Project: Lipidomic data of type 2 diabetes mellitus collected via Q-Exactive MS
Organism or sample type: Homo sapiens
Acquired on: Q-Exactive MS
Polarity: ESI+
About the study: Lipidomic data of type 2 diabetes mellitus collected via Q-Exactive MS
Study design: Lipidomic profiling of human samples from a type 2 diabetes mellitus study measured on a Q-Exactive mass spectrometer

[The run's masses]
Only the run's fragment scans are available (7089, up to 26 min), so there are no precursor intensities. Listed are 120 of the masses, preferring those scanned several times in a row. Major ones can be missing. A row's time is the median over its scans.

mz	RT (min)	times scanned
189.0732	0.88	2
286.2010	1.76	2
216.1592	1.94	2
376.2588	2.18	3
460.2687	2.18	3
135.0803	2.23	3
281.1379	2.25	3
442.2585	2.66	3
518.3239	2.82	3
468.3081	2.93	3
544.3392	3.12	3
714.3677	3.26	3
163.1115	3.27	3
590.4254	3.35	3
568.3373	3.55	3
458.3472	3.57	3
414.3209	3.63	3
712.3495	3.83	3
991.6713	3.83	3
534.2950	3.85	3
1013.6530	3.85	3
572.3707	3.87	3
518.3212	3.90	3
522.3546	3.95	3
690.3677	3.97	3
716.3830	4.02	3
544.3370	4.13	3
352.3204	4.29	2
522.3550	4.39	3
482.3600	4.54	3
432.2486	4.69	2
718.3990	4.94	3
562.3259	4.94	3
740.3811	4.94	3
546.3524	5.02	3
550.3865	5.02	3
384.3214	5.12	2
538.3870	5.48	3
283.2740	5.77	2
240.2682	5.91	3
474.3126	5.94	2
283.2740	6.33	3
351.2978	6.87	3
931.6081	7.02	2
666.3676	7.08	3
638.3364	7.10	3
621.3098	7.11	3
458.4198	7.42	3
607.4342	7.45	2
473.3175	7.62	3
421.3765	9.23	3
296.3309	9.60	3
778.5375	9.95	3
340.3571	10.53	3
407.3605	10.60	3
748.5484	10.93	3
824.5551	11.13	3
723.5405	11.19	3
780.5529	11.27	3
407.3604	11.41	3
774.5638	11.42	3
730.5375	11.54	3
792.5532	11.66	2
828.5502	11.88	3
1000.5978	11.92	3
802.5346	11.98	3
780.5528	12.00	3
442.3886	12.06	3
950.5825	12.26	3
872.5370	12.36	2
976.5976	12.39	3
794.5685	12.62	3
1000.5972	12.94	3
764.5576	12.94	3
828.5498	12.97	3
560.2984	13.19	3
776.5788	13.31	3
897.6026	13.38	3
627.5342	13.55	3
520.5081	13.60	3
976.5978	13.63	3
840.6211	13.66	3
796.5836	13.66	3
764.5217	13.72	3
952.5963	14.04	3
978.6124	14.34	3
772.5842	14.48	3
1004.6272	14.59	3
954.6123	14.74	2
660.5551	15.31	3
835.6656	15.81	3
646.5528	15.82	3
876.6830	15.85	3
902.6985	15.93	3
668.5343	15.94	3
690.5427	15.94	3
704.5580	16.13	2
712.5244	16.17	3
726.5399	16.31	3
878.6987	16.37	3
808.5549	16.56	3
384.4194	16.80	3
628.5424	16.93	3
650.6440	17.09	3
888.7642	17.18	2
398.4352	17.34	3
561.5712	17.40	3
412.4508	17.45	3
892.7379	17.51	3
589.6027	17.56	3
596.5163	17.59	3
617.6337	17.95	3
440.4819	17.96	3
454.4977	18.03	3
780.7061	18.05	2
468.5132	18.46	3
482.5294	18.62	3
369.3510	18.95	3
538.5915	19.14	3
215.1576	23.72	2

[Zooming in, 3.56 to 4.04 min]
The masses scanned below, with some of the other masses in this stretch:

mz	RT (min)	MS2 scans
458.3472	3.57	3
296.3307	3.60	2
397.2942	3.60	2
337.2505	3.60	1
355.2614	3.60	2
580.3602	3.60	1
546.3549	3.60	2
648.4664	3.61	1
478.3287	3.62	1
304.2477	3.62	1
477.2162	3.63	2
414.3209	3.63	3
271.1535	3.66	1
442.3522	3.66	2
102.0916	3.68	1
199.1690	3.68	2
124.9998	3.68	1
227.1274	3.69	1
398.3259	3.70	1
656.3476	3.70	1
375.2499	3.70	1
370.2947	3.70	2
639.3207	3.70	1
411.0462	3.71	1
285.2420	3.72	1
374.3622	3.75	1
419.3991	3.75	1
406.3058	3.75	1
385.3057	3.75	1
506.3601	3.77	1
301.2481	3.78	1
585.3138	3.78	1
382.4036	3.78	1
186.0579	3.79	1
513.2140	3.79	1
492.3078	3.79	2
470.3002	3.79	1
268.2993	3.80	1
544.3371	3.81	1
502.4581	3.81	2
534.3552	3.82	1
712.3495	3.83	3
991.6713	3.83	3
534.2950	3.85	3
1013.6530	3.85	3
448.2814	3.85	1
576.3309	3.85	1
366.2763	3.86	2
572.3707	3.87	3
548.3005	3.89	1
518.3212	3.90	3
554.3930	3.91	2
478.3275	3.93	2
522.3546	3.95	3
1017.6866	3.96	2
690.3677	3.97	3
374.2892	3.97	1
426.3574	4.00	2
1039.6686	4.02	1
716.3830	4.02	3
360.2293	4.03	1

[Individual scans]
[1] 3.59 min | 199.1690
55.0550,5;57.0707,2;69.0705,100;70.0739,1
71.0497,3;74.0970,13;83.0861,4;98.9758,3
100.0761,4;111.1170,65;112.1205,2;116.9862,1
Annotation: C12H23O2+; most likely C12H22O2 as [M+H]+. No structure assigned. Confidence 0.89.
Peaks:
55.0550 = C4H7+ (C8H16O2 lost)
69.0705 = C5H9+ (C7H14O2 lost)
83.0861 = C6H11+ (C6H12O2 lost)
111.1170 = C8H15+ (C4H8O2 lost)

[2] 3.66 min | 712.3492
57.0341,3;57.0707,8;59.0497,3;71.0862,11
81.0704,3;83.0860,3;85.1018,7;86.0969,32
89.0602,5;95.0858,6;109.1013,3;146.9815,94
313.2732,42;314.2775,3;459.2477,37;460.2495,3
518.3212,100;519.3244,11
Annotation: Fragments with one fitting formula: 95.0858 C7H11+, 86.0969 C5H12N+, 85.1018 C6H13+, 71.0862 C5H11+.

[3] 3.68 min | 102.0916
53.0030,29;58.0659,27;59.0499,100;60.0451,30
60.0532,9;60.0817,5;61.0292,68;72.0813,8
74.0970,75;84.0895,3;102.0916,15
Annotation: Best ion formula, uncertain: C5H12NO+. Confidence 0.90.
Peaks:
58.0659 = C3H8N+ (C2H4O lost)
59.0499 = C3H7O+ (C2H5N lost)
60.0451 = C2H6NO+ (C3H6 lost)
60.0817 = C3H10N+ (C2H2O lost)
72.0813 = C4H10N+ (CH2O lost)
74.0970 = C4H12N+ (CO lost)
102.0916 = precursor

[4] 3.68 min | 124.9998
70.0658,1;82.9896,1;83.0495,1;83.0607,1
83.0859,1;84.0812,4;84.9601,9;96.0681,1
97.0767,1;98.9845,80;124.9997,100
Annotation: Best ion formula, uncertain: C2H6O4P+. May be an in-source fragment. Confidence 0.50.
Peaks:
98.9845 = H4O4P+ (C2H2 lost)
124.9997 = precursor

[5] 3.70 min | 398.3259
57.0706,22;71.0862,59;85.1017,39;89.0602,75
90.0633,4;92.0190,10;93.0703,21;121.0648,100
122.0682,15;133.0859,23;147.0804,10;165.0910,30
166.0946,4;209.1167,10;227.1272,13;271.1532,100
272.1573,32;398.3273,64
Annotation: C23H44NO4+; most likely C23H40O4 as [M+NH4]+. No structure assigned. Confidence 0.86.
Peaks:
57.0706 = C4H9+
71.0862 = C5H11+
85.1017 = C6H13+
93.0703 = C7H9+
121.0648 = C8H9O+
147.0804 = C10H11O+
165.0910 = C10H13O2+
398.3273 = precursor

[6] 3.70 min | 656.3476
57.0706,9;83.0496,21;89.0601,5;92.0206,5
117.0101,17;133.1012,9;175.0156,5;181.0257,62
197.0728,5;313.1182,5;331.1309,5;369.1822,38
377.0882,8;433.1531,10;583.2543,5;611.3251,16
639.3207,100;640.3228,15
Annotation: Fragments with one fitting formula: 133.1012 C10H13+, 83.0496 C5H7O+.

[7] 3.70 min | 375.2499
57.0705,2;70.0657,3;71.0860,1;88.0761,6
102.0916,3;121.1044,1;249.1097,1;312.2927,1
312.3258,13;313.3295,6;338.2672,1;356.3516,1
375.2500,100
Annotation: Fragments with one fitting formula: 102.0916 C5H12NO+, 88.0761 C4H10NO+, 70.0657 C4H8N+, 57.0705 C4H9+. Often a marker: 70.0657 (proline immonium); isomers are possible.

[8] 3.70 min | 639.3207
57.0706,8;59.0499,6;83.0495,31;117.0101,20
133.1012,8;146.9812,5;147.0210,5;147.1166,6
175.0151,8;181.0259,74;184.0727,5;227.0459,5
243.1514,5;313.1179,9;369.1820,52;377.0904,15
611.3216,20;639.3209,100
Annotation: Fragments with one fitting formula: 147.1166 C11H15+, 133.1012 C10H13+, 83.0495 C5H7O+, 57.0706 C4H9+.

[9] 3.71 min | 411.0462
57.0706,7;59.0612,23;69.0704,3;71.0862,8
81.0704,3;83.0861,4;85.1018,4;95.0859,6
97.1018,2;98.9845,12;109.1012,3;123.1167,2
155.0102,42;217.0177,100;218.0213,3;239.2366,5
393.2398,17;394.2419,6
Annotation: Tentative formulas, best first: C11H17N4O9P2+, score 0.32. Fragments with one fitting formula: 95.0859 C7H11+, 71.0862 C5H11+.

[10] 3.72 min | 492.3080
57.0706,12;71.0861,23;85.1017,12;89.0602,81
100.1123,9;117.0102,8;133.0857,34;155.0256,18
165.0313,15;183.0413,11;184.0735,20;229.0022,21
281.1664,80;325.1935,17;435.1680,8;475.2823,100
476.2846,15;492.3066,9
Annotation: Precursor loses NH3 to 475.2823. Fragments with one fitting formula: 100.1123 C6H14N+, 89.0602 C4H9O2+, 85.1017 C6H13+, 71.0861 C5H11+. Often a marker: 89.0602 (polyethylene glycol unit); isomers are possible.

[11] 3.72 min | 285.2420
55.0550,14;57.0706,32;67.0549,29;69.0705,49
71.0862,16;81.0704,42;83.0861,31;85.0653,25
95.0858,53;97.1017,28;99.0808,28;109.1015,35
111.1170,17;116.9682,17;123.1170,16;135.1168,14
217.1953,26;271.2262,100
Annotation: C17H33O3+; most likely C17H32O3 as [M+H]+. No structure assigned. Confidence 0.91.
Peaks:
55.0550 = C4H7+
57.0706 = C4H9+
67.0549 = C5H7+
69.0705 = C5H9+
71.0862 = C5H11+
81.0704 = C6H9+
83.0861 = C6H11+
85.0653 = C5H9O+
95.0858 = C7H11+ (C10H22O3 lost)
97.1017 = C7H13+ (C10H20O3 lost)
99.0808 = C6H11O+ (C11H22O2 lost)
109.1015 = C8H13+ (C9H20O3 lost)
111.1170 = C8H15+ (C9H18O3 lost)
123.1170 = C9H15+ (C8H18O3 lost)
135.1168 = C10H15+
217.1953 = C16H25+
Candidates for C17H32O3 [M+H]+, with the chance of each:
methyl 12-oxohexadecanoate, CCCCC(=O)CCCCCCCCCCC(=O)OC, p=0.10
methyl 11-oxohexadecanoate, CCCCCC(=O)CCCCCCCCCC(=O)OC, p=0.03
something else, p=0.87

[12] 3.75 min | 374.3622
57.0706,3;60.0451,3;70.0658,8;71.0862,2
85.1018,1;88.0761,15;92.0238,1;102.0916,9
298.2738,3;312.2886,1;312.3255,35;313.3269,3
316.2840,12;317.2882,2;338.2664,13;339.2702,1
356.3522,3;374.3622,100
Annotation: The ion is C22H48NO3+.

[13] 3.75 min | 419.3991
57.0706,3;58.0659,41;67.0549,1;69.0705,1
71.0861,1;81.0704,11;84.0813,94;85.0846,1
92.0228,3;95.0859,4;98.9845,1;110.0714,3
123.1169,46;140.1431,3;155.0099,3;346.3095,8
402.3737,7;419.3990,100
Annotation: Best ion formula, uncertain: C27H51N2O+. Confidence 0.70.
Peaks:
58.0659 = C3H8N+
81.0704 = C6H9+
84.0813 = C5H10N+
123.1169 = C9H15+
402.3737 = C27H48NO+ (NH3 lost)
419.3990 = precursor
Candidates for C27H50N2O [M+H]+, with the chance of each:
CCCCCC=CCC=CCCCCCCCC(=O)NC1CC(C)(C)NC(C)(C)C1 (in silico), p=0.16
something else, p=0.84

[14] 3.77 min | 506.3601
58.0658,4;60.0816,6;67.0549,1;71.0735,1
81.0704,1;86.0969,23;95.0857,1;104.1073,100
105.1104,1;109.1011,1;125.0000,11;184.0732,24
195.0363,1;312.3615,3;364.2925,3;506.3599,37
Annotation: Probably LPC O-18:2, C26H52NO6P, as [M+H]+. Confidence 0.78.
Peaks:
60.0816 = C3H10N+
86.0969 = C5H12N+
104.1073 = C5H14NO+
125.0000 = C2H6O4P+
184.0732 = C5H15NO4P+
506.3599 = precursor

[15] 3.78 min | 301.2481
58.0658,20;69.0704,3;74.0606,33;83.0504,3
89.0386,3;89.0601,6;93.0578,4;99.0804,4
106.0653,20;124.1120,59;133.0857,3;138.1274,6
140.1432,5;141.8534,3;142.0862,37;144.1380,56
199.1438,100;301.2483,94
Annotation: Fragments with one fitting formula: 142.0862 C7H12NO2+, 124.1120 C8H14N+, 89.0601 C4H9O2+, 74.0606 C3H8NO+, 58.0658 C3H8N+.

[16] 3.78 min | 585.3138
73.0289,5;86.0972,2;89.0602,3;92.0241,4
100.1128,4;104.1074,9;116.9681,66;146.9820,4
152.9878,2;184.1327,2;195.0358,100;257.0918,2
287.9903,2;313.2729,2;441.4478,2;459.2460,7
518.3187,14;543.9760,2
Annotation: Best ion formula, uncertain: C28H51NaO9P+. Another ion of the same compound would help confirm this. Confidence 0.55.
Peaks:
73.0289 = C3H5O2+
146.9820 = C2H5NaO4P+

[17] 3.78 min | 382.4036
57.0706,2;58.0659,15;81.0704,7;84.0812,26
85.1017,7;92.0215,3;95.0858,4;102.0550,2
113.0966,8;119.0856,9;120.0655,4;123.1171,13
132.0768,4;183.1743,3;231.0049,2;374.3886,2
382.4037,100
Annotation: Best ion formula, uncertain: C25H52NO+. Confidence 0.65.
Peaks:
57.0706 = C4H9+
58.0659 = C3H8N+
81.0704 = C6H9+
84.0812 = C5H10N+
85.1017 = C6H13+
95.0858 = C7H11+
113.0966 = C7H13O+
123.1171 = C9H15+
183.1743 = C12H23O+ (C13H29N lost)
382.4037 = precursor

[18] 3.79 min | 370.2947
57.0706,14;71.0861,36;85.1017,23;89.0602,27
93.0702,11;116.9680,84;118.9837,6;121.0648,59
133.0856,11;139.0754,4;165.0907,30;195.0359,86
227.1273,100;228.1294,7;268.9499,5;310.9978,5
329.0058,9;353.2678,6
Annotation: C21H40NO4+; most likely C21H36O4 as [M+NH4]+. No structure assigned.

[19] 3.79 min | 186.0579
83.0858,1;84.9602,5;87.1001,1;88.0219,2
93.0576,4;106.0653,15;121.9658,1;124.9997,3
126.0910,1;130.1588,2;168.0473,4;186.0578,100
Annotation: Best ion formula, uncertain: C8H12NO2S+. This spectrum alone may not be enough to confirm it. Confidence 0.51.
Peaks:
83.0858 = C6H11+ (C2HNO2S lost)
88.0219 = C3H6NS+ (C5H6O2 lost)
93.0576 = C6H7N+•
106.0653 = C7H8N+ (CH4O2S lost)
126.0910 = C7H12NO+ (COS lost)
168.0473 = C8H10NOS+ (H2O lost)
186.0578 = precursor

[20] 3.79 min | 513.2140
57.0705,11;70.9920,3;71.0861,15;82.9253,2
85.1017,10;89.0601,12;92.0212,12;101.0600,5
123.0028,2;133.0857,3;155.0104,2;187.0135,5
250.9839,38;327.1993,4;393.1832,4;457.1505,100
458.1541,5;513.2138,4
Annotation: Best ion formula, uncertain: C23H40NaO7P2+. Another ion of the same compound would help confirm this.

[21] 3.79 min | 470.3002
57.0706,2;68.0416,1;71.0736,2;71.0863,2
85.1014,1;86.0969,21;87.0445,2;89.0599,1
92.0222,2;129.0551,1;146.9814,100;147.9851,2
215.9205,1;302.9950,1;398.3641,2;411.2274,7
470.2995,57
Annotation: Best ion formula, uncertain: C23H46NNaO5P+. Another ion of the same compound would help confirm this. Confidence 0.71.
Peaks:
86.0969 = C5H12N+
146.9814 = C2H5NaO4P+
411.2274 = C20H37NaO5P+ (C3H9N lost)
470.2995 = precursor

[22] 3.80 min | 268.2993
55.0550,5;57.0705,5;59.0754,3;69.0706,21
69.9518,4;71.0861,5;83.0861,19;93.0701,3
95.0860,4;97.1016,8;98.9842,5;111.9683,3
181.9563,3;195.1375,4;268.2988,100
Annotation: Tentative formulas, best first: C18H38N+, score 0.85. Under C18H38N+: fragments: 97.1016 C7H13+, 95.0860 C7H11+, 83.0861 C6H11+, 71.0861 C5H11+, 69.0706 C5H9+, 57.0705 C4H9+, 55.0550 C4H7+.

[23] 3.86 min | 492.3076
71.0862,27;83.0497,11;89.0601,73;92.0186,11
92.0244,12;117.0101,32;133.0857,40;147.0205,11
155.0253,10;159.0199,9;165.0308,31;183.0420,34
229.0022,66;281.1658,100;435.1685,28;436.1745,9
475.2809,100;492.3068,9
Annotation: Fragments with one fitting formula: 92.0244 C4H2N3+, 89.0601 C4H9O2+, 83.0497 C5H7O+, 71.0862 C5H11+. Often a marker: 89.0601 (polyethylene glycol unit); isomers are possible.

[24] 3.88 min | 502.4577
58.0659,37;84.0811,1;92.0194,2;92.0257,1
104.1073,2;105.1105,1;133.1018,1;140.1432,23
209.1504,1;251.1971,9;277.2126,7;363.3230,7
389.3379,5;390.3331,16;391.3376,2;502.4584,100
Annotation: Fragments with one fitting formula: 140.1432 C9H18N+, 104.1073 C5H14NO+.

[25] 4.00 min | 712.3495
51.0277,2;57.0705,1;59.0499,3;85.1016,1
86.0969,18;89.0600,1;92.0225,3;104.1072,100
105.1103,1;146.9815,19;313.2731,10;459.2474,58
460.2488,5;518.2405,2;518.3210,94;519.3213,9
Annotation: Fragments with one fitting formula: 104.1072 C5H14NO+, 86.0969 C5H12N+. Often a marker: 104.1072 (choline), 86.0969 (leucine or isoleucine immonium); isomers are possible.

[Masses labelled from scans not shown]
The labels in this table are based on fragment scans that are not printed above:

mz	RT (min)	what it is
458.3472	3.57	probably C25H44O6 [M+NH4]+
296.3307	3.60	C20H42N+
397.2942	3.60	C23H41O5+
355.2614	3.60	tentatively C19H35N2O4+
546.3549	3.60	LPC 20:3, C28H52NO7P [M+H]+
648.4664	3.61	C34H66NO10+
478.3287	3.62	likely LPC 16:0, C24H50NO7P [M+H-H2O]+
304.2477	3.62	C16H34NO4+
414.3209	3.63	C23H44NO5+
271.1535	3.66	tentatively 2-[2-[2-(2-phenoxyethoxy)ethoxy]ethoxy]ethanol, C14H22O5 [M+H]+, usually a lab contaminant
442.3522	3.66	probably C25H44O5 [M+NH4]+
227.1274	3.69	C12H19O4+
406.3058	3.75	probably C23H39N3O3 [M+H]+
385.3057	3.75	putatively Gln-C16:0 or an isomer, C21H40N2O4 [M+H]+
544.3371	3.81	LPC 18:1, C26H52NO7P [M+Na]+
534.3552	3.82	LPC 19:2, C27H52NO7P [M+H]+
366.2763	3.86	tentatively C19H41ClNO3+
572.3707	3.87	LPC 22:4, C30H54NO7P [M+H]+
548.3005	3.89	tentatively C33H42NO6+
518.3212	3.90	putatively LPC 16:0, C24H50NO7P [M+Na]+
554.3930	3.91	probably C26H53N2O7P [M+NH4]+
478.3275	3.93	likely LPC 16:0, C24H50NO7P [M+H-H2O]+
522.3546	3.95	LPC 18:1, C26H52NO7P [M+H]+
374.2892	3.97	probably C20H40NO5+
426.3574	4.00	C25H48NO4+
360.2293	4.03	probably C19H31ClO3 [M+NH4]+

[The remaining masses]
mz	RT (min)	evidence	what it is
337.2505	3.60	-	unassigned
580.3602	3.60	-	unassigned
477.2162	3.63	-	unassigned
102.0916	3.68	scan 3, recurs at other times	tentatively C5H12NO+ (perhaps background, or a peak's tail)
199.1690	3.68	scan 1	probably C12H22O2 [M+H]+
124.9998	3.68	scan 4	tentatively C2H6O4P+
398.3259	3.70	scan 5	probably C23H40O4 [M+NH4]+
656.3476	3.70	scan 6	unassigned
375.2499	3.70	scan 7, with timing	probably [M+Na]+ of the molecule that gives 370.2947 (C21H36O4)
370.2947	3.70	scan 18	probably C21H36O4 [M+NH4]+
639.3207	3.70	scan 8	unassigned
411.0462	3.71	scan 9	unassigned
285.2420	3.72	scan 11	probably C17H32O3 [M+H]+
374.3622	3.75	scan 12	probably C22H48NO3+
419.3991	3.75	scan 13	tentatively C27H51N2O+
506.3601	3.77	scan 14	likely LPC O-18:2, C26H52NO6P [M+H]+
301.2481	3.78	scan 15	unassigned
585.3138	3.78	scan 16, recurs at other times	tentatively C28H51NaO9P+ (perhaps background, or a peak's tail)
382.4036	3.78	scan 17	tentatively C25H52NO+
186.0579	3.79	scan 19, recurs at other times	tentatively C8H12NO2S+ (perhaps background, or a peak's tail)
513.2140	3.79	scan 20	tentatively C23H40NaO7P2+
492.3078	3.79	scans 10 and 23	unassigned
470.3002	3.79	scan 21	tentatively C23H46NNaO5P+
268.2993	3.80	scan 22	unassigned
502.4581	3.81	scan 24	unassigned
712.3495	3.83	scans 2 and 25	unassigned
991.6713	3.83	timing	probably [2M+H]+ of the molecule that gives 518.3212 (putatively LPC 16:0)
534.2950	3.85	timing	probably [M+K]+ of the molecule that gives 518.3212 (putatively LPC 16:0)
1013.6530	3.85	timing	probably [2M+Na]+ of the molecule that gives 518.3212 (putatively LPC 16:0)
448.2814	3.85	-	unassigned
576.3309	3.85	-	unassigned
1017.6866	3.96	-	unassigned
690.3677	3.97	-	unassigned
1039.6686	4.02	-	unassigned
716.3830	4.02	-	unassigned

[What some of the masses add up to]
- At 3.70 min, 2 masses probably come from one molecule, C21H36O4: 370.2947 [M+NH4]+ and 375.2499 [M+Na]+.
- At 3.90 min, 4 masses probably come from one molecule, putatively LPC 16:0 (C24H50NO7P): 518.3212 [M+Na]+, 534.2950 [M+K]+, 991.6713 [2M+H]+ and 1013.6530 [2M+Na]+.